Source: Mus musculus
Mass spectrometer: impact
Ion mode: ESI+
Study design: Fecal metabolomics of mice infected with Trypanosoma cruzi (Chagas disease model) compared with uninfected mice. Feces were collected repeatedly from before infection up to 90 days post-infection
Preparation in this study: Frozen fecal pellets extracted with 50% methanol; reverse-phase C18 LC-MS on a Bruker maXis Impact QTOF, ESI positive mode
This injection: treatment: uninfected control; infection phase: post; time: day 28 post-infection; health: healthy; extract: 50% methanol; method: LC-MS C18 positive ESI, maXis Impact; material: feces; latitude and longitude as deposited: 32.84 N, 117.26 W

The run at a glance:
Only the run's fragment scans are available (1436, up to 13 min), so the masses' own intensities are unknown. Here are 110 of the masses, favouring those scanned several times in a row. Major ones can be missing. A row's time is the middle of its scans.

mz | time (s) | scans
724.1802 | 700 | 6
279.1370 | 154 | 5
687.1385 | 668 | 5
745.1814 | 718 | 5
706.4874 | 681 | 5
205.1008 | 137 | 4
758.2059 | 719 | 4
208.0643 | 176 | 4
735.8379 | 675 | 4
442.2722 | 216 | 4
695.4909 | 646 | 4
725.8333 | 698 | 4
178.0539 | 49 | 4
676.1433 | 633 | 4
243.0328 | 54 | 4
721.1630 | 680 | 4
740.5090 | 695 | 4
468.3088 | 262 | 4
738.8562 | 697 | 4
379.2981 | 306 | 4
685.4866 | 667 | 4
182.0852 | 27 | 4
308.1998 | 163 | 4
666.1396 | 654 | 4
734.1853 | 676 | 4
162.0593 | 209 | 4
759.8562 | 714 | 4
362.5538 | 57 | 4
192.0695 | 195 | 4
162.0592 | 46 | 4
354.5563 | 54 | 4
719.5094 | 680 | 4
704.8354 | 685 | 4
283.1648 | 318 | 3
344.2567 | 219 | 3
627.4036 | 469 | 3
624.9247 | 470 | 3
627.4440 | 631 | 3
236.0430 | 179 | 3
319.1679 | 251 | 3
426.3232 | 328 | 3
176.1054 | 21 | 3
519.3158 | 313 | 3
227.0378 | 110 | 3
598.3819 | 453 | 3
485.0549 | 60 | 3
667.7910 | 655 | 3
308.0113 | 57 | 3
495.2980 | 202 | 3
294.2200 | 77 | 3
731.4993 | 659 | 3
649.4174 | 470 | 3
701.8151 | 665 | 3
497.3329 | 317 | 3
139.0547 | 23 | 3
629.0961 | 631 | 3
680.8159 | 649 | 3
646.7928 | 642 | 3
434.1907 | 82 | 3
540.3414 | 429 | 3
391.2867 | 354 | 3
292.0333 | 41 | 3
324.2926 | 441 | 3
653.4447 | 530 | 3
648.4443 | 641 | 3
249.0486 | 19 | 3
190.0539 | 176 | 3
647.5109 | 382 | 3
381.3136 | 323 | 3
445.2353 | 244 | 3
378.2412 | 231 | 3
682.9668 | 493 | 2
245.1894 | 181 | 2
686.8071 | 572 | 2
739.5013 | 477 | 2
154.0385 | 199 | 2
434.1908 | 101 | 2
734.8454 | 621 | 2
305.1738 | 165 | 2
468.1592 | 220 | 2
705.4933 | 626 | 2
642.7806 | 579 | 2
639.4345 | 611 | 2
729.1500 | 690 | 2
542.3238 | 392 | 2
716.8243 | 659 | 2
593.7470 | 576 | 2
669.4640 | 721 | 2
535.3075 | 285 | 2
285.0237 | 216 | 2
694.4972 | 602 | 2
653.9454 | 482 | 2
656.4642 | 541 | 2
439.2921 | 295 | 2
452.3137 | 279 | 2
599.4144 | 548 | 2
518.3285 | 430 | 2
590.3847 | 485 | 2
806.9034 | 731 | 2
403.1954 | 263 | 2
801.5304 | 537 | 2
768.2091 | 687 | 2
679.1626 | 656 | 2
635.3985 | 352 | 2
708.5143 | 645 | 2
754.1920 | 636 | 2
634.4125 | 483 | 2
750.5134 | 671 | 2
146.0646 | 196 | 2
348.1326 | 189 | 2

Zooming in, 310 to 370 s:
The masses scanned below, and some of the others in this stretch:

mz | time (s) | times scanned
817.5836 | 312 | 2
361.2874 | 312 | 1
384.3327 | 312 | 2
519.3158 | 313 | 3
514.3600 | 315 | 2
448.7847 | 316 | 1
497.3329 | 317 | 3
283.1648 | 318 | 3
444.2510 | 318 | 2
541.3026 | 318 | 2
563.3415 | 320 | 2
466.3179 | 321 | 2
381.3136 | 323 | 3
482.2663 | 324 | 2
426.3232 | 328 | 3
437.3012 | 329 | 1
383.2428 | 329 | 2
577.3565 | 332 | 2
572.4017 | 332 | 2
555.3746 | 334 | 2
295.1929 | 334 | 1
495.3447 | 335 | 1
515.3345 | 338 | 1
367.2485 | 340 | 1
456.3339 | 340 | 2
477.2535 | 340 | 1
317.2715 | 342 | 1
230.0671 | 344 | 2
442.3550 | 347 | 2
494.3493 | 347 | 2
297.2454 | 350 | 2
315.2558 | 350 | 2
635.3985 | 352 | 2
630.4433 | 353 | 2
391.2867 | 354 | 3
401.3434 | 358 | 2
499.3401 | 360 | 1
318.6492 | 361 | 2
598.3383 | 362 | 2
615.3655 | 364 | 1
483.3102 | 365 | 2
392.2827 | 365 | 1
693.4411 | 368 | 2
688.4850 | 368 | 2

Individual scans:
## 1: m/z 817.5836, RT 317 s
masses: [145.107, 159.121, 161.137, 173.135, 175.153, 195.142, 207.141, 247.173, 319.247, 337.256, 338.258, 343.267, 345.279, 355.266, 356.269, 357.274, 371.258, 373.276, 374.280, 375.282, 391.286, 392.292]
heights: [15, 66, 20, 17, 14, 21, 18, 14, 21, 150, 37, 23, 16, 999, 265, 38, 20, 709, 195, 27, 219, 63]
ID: Ion formula probably C48H81O10+.
Peaks: 391.286 = C24H39O4+; 373.276 = C24H37O3+; 355.266 = C24H35O2+; 337.256 = C24H33O+

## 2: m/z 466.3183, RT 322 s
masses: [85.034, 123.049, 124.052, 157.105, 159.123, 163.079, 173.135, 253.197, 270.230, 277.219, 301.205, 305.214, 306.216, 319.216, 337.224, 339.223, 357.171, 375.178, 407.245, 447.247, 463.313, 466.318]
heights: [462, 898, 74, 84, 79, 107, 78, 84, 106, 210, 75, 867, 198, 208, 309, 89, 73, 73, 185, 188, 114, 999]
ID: Ion C26H44NO6+, likely [M+H]+ of C26H43NO6; structure open.

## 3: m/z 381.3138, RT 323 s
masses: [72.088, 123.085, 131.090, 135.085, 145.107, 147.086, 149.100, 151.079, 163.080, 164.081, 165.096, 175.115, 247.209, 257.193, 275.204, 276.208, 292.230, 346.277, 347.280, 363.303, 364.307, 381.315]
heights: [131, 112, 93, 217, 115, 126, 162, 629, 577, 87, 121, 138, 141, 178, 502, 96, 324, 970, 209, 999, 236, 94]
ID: Ion formula probably C22H41N2O3+. A better scan would help confirm this.

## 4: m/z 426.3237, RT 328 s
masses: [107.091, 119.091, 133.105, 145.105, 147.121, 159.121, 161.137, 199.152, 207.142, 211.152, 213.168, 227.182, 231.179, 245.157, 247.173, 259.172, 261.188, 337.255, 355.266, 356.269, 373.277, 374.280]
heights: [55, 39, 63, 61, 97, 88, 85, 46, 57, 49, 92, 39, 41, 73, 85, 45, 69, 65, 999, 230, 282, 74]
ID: [M+NH4]+ of C24H40O5; probably cholic acid, CC(CCC(=O)O)C1CCC2C3C(O)CC4CC(O)CCC4(C)C3CC(O)C12C or a near isomer. Class: Steroids and steroid derivatives. A better scan would help confirm this.
Chance of each structure for C24H40O5 [M+NH4]+: cholic acid, CC(CCC(=O)O)C1CCC2C3C(O)CC4CC(O)CCC4(C)C3CC(O)C12C (9%); 1,3,12-Trihydroxycholan-24-oic acid, CC(CCC(=O)O)C1CCC2C3CCC4CC(O)CC(O)C4(C)C3CC(O)C12C (5%); CC(CCC(=O)O)C1CC(O)C2C3CCC4CC(O)CCC4(C)C3C(O)CC12C (3%); something else (83%)
Peaks: 373.277 = C24H37O3+; 355.266 = C24H35O2+; 337.255 = C24H33O+

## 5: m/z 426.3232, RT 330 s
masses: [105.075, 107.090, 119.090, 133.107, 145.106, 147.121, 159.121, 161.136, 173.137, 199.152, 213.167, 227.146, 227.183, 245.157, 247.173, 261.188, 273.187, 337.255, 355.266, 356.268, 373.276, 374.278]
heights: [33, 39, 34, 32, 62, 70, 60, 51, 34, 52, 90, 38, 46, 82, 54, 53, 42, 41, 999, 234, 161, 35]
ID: [M+NH4]+ of C24H40O5; probably cholic acid, CC(CCC(=O)O)C1CCC2C3C(O)CC4CC(O)CCC4(C)C3CC(O)C12C or a near isomer. Class: Steroids and steroid derivatives. A better scan would help confirm this.
Chance of each structure for C24H40O5 [M+NH4]+: cholic acid, CC(CCC(=O)O)C1CCC2C3C(O)CC4CC(O)CCC4(C)C3CC(O)C12C (10%); 1,3,12-Trihydroxycholan-24-oic acid, CC(CCC(=O)O)C1CCC2C3CCC4CC(O)CC(O)C4(C)C3CC(O)C12C (5%); CC(CCC(=O)O)C1CC(O)C2C3CCC4CC(O)CCC4(C)C3C(O)CC12C (3%); something else (82%)
Peaks: 373.276 = C24H37O3+; 355.266 = C24H35O2+; 337.255 = C24H33O+; 213.167 = C16H21+

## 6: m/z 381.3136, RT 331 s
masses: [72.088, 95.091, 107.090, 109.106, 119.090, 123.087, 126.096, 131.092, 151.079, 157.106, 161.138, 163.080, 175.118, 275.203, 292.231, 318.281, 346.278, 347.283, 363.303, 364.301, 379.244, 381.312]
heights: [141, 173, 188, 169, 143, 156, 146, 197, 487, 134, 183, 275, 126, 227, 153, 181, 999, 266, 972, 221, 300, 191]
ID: Ion formula probably C22H41N2O3+. A better scan would help confirm this. Much of the strong signal is not assigned to this ion.

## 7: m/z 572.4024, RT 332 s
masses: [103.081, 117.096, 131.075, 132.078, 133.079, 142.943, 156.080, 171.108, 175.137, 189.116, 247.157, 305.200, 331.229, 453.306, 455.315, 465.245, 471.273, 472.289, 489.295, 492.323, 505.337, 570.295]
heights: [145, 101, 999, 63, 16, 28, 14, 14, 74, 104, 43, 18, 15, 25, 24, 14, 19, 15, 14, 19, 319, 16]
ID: Composition C27H58NO11+; not identified further. Class: Organooxygen compounds. A better scan would help confirm this.
Peaks: 505.337 = C26H49O9+; 247.157 = C12H23O5+

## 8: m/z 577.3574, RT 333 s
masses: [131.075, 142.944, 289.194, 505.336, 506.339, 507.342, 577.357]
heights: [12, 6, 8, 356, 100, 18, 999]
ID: Ion C27H54NaO11+, likely [M+Na]+ of C27H54O11; structure open. Class: Organooxygen compounds. Another ion of the same compound would help confirm this.

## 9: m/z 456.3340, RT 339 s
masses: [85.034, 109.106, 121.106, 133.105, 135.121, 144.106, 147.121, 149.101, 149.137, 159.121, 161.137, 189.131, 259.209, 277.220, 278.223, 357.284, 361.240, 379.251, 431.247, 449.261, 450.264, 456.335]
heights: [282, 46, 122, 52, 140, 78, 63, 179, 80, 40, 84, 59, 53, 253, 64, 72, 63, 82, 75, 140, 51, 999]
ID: Ion formula probably C25H46NO6+.

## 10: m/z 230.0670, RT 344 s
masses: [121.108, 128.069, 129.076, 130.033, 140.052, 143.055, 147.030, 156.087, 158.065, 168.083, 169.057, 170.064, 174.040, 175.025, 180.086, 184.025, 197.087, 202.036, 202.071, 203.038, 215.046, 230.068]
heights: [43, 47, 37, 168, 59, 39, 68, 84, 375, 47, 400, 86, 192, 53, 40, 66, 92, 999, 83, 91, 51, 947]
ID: Mass differences fit C2H4 to 202.036. Ranked ion formulas (unconfirmed): C10H16NOS2+, score 0.66. Top candidate: [M+H]+ of C10H15NOS2. Under C10H16NOS2+: peaks explained: 202.036 C8H12NOS2+, 184.025 C8H10NS2+, 175.025 C7H11OS2+, 174.040 C7H12NS2+, 170.064 C8H12NOS+, 158.065 C7H12NOS+, 147.030 C6H11S2+, 130.033 C5H8NOS+. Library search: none.

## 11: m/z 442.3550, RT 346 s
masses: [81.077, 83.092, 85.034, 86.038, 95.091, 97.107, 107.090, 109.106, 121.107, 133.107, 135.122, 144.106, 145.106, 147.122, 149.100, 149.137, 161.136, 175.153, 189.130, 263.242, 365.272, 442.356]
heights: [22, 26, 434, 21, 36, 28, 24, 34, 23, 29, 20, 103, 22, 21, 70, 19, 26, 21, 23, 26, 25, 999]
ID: Ion formula probably C25H48NO5+.

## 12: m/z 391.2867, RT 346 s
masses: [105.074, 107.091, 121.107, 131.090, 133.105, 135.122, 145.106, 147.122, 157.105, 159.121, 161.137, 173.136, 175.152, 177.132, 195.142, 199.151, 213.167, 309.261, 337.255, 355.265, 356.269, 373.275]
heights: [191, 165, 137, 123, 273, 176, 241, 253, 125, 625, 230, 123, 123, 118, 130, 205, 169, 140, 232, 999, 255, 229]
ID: Composition C24H39O4+; not identified further. A better scan would help confirm this. Much of the strong signal is not assigned to this ion.

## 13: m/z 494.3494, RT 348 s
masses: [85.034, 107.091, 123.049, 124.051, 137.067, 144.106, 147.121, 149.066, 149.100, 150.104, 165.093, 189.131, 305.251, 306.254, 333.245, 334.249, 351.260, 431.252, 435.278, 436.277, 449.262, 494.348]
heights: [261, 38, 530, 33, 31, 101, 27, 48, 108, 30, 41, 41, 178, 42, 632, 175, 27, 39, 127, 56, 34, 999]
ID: Ion formula probably C28H48NO6+. A better scan would help confirm this.

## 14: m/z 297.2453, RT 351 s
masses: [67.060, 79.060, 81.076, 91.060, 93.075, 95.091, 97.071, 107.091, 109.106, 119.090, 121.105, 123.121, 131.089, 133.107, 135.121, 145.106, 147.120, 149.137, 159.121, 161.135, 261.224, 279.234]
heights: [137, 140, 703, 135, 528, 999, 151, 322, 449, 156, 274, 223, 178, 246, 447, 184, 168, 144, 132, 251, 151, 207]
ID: Ion formula probably C18H33O3+. Much of the strong signal is not assigned to this ion.

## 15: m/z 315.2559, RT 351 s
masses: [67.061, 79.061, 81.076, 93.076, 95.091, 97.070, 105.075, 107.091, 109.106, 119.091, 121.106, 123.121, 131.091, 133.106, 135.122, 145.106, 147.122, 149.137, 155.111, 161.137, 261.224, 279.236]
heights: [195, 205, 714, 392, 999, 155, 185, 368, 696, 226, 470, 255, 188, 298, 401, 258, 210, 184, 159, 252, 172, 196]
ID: Ion C18H35O4+, likely [M+H]+ of C18H34O4; structure open. Much of the strong signal is not assigned to this ion.

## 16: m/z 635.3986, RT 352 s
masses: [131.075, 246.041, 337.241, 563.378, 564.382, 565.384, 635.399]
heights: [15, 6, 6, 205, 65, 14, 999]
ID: Ion C30H60NaO12+, likely [M+Na]+ of C30H60O12; structure open. Another ion of the same compound would help confirm this.

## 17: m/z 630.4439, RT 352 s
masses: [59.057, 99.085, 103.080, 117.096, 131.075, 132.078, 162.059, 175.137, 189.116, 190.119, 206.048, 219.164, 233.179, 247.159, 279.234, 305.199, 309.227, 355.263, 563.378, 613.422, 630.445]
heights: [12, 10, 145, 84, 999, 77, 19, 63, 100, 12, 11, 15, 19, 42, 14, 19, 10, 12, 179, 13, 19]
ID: Elutes with scan 16, and the two masses fit one molecule, C30H60O12, as [M+Na]+ there and [M+NH4]+ here. The ion is then C30H64NO12+.
Peaks: 630.445 = C30H64NO12+ (precursor); 563.378 = C29H55O10+

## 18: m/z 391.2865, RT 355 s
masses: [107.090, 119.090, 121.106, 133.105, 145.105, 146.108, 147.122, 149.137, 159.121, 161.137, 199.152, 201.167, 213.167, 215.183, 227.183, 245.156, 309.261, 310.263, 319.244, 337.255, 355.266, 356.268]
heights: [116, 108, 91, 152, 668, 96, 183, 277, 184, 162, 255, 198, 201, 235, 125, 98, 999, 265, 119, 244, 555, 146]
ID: Neutral formula C24H38O4 ([M+H]+); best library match 12-Ketolithocholic acid, SMILES C1(O)CCC2(C)C(CCC3C2CC(=O)C2(C)C(C(C)CCC(=O)O)CCC32)C1. Compound class: Steroids and steroid derivatives.
Peaks: 355.266 = C24H35O2+; 337.255 = C24H33O+; 319.244 = C24H31+; 309.261 = C23H33+; 245.156 = C16H21O2+; 213.167 = C16H21+

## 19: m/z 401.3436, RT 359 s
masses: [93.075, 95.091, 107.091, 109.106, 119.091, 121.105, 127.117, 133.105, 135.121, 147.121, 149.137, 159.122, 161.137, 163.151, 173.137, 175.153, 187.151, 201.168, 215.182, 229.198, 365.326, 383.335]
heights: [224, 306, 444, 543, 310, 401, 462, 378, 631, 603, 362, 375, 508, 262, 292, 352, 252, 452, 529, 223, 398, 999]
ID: Composition C27H45O2+; not identified further. Much of the strong signal is not assigned to this ion.

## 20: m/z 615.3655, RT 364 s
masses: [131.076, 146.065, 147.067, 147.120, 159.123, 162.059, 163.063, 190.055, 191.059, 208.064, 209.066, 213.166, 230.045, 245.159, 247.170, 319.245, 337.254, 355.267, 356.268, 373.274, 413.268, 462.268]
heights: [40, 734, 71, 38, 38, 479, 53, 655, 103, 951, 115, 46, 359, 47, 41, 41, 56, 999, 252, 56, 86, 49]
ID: Ion formula probably C34H51N2O8+. Class: Steroids and steroid derivatives.
Peaks: 355.267 = C24H35O2+; 337.254 = C24H33O+; 319.245 = C24H31+; 247.170 = C16H23O2+; 230.045 = C12H8NO4+; 213.166 = C16H21+

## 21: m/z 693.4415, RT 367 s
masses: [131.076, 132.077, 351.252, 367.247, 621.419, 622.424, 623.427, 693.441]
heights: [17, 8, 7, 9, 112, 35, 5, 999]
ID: Ion C33H66NaO13+, likely [M+Na]+ of C33H66O13; structure open. Another ion of the same compound would help confirm this.
Peaks: 693.441 = C33H66NaO13+ (precursor); 351.252 = C19H36NaO4+

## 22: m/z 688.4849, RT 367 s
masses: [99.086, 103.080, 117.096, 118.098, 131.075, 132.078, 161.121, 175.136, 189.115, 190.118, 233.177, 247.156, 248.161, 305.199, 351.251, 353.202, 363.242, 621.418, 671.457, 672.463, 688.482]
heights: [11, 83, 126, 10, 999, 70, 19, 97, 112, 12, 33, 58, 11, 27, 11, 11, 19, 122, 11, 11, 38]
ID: Comes out with scan 21, and together they fit one molecule, C33H66O13, as [M+Na]+ there and [M+NH4]+ here. That would make the ion C33H70NO13+.
Peaks: 688.482 = C33H70NO13+ (precursor); 247.156 = C12H23O5+

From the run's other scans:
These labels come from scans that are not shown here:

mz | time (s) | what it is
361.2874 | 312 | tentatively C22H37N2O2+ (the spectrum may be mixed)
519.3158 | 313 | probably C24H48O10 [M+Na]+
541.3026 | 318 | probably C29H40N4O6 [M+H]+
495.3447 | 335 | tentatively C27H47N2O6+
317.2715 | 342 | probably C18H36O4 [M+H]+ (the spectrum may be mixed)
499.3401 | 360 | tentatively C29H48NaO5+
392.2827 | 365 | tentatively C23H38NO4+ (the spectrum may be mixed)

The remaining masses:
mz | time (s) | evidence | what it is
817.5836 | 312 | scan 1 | tentatively C48H81O10+
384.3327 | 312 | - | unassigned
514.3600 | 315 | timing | probably [M+NH4]+ of the molecule that gives 519.3158 (C24H48O10)
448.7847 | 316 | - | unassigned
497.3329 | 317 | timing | probably [M+H]+ of the molecule that gives 519.3158 (C24H48O10)
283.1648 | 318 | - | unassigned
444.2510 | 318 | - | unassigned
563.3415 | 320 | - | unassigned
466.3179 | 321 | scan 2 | probably C26H43NO6 [M+H]+
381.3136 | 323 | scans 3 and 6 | tentatively C22H41N2O3+
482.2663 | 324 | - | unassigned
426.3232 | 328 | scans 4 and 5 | likely cholic acid or an isomer, C24H40O5 [M+NH4]+
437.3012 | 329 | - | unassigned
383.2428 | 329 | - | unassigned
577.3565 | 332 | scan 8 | probably C27H54O11 [M+Na]+
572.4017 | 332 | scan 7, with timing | probably [M+NH4]+ of the molecule that gives 577.3565 (C27H54O11)
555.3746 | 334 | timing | probably [M+H]+ of the molecule that gives 577.3565 (C27H54O11)
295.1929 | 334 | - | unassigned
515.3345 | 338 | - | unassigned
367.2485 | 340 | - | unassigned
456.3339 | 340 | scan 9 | tentatively C25H46NO6+
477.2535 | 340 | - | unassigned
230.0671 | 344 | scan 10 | unassigned
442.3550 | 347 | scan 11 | tentatively C25H48NO5+
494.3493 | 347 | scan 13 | tentatively C28H48NO6+
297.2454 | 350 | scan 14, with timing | probably [M+H-H2O]+ of the molecule that gives 315.2558 (C18H34O4)
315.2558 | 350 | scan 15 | probably C18H34O4 [M+H]+ (the spectrum may be mixed)
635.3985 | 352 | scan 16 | probably C30H60O12 [M+Na]+
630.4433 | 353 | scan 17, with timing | probably [M+NH4]+ of the molecule that gives 635.3985 (C30H60O12)
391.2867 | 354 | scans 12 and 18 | putatively 12-Ketolithocholic acid, C24H38O4 [M+H]+
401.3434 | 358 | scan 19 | probably C27H45O2+ (the spectrum may be mixed)
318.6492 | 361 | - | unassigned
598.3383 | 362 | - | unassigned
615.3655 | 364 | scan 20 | tentatively C34H51N2O8+
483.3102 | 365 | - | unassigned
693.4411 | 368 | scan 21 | probably C33H66O13 [M+Na]+
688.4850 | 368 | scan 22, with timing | probably [M+NH4]+ of the molecule that gives 693.4411 (C33H66O13)

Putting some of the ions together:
- At 313 s, 3 masses probably come from one molecule, C24H48O10: 519.3158 [M+Na]+, 497.3329 [M+H]+ and 514.3600 [M+NH4]+.
- At 332 s, 3 masses probably come from one molecule, C27H54O11: 577.3565 [M+Na]+, 555.3746 [M+H]+ and 572.4017 [M+NH4]+.
- At 350 s, 2 masses probably come from one molecule, C18H34O4: 315.2558 [M+H]+ and 297.2454 [M+H-H2O]+.
- At 352 s, 2 masses probably come from one molecule, C30H60O12: 635.3985 [M+Na]+ and 630.4433 [M+NH4]+.
- At 368 s, 2 masses probably come from one molecule, C33H66O13: 693.4411 [M+Na]+ and 688.4850 [M+NH4]+.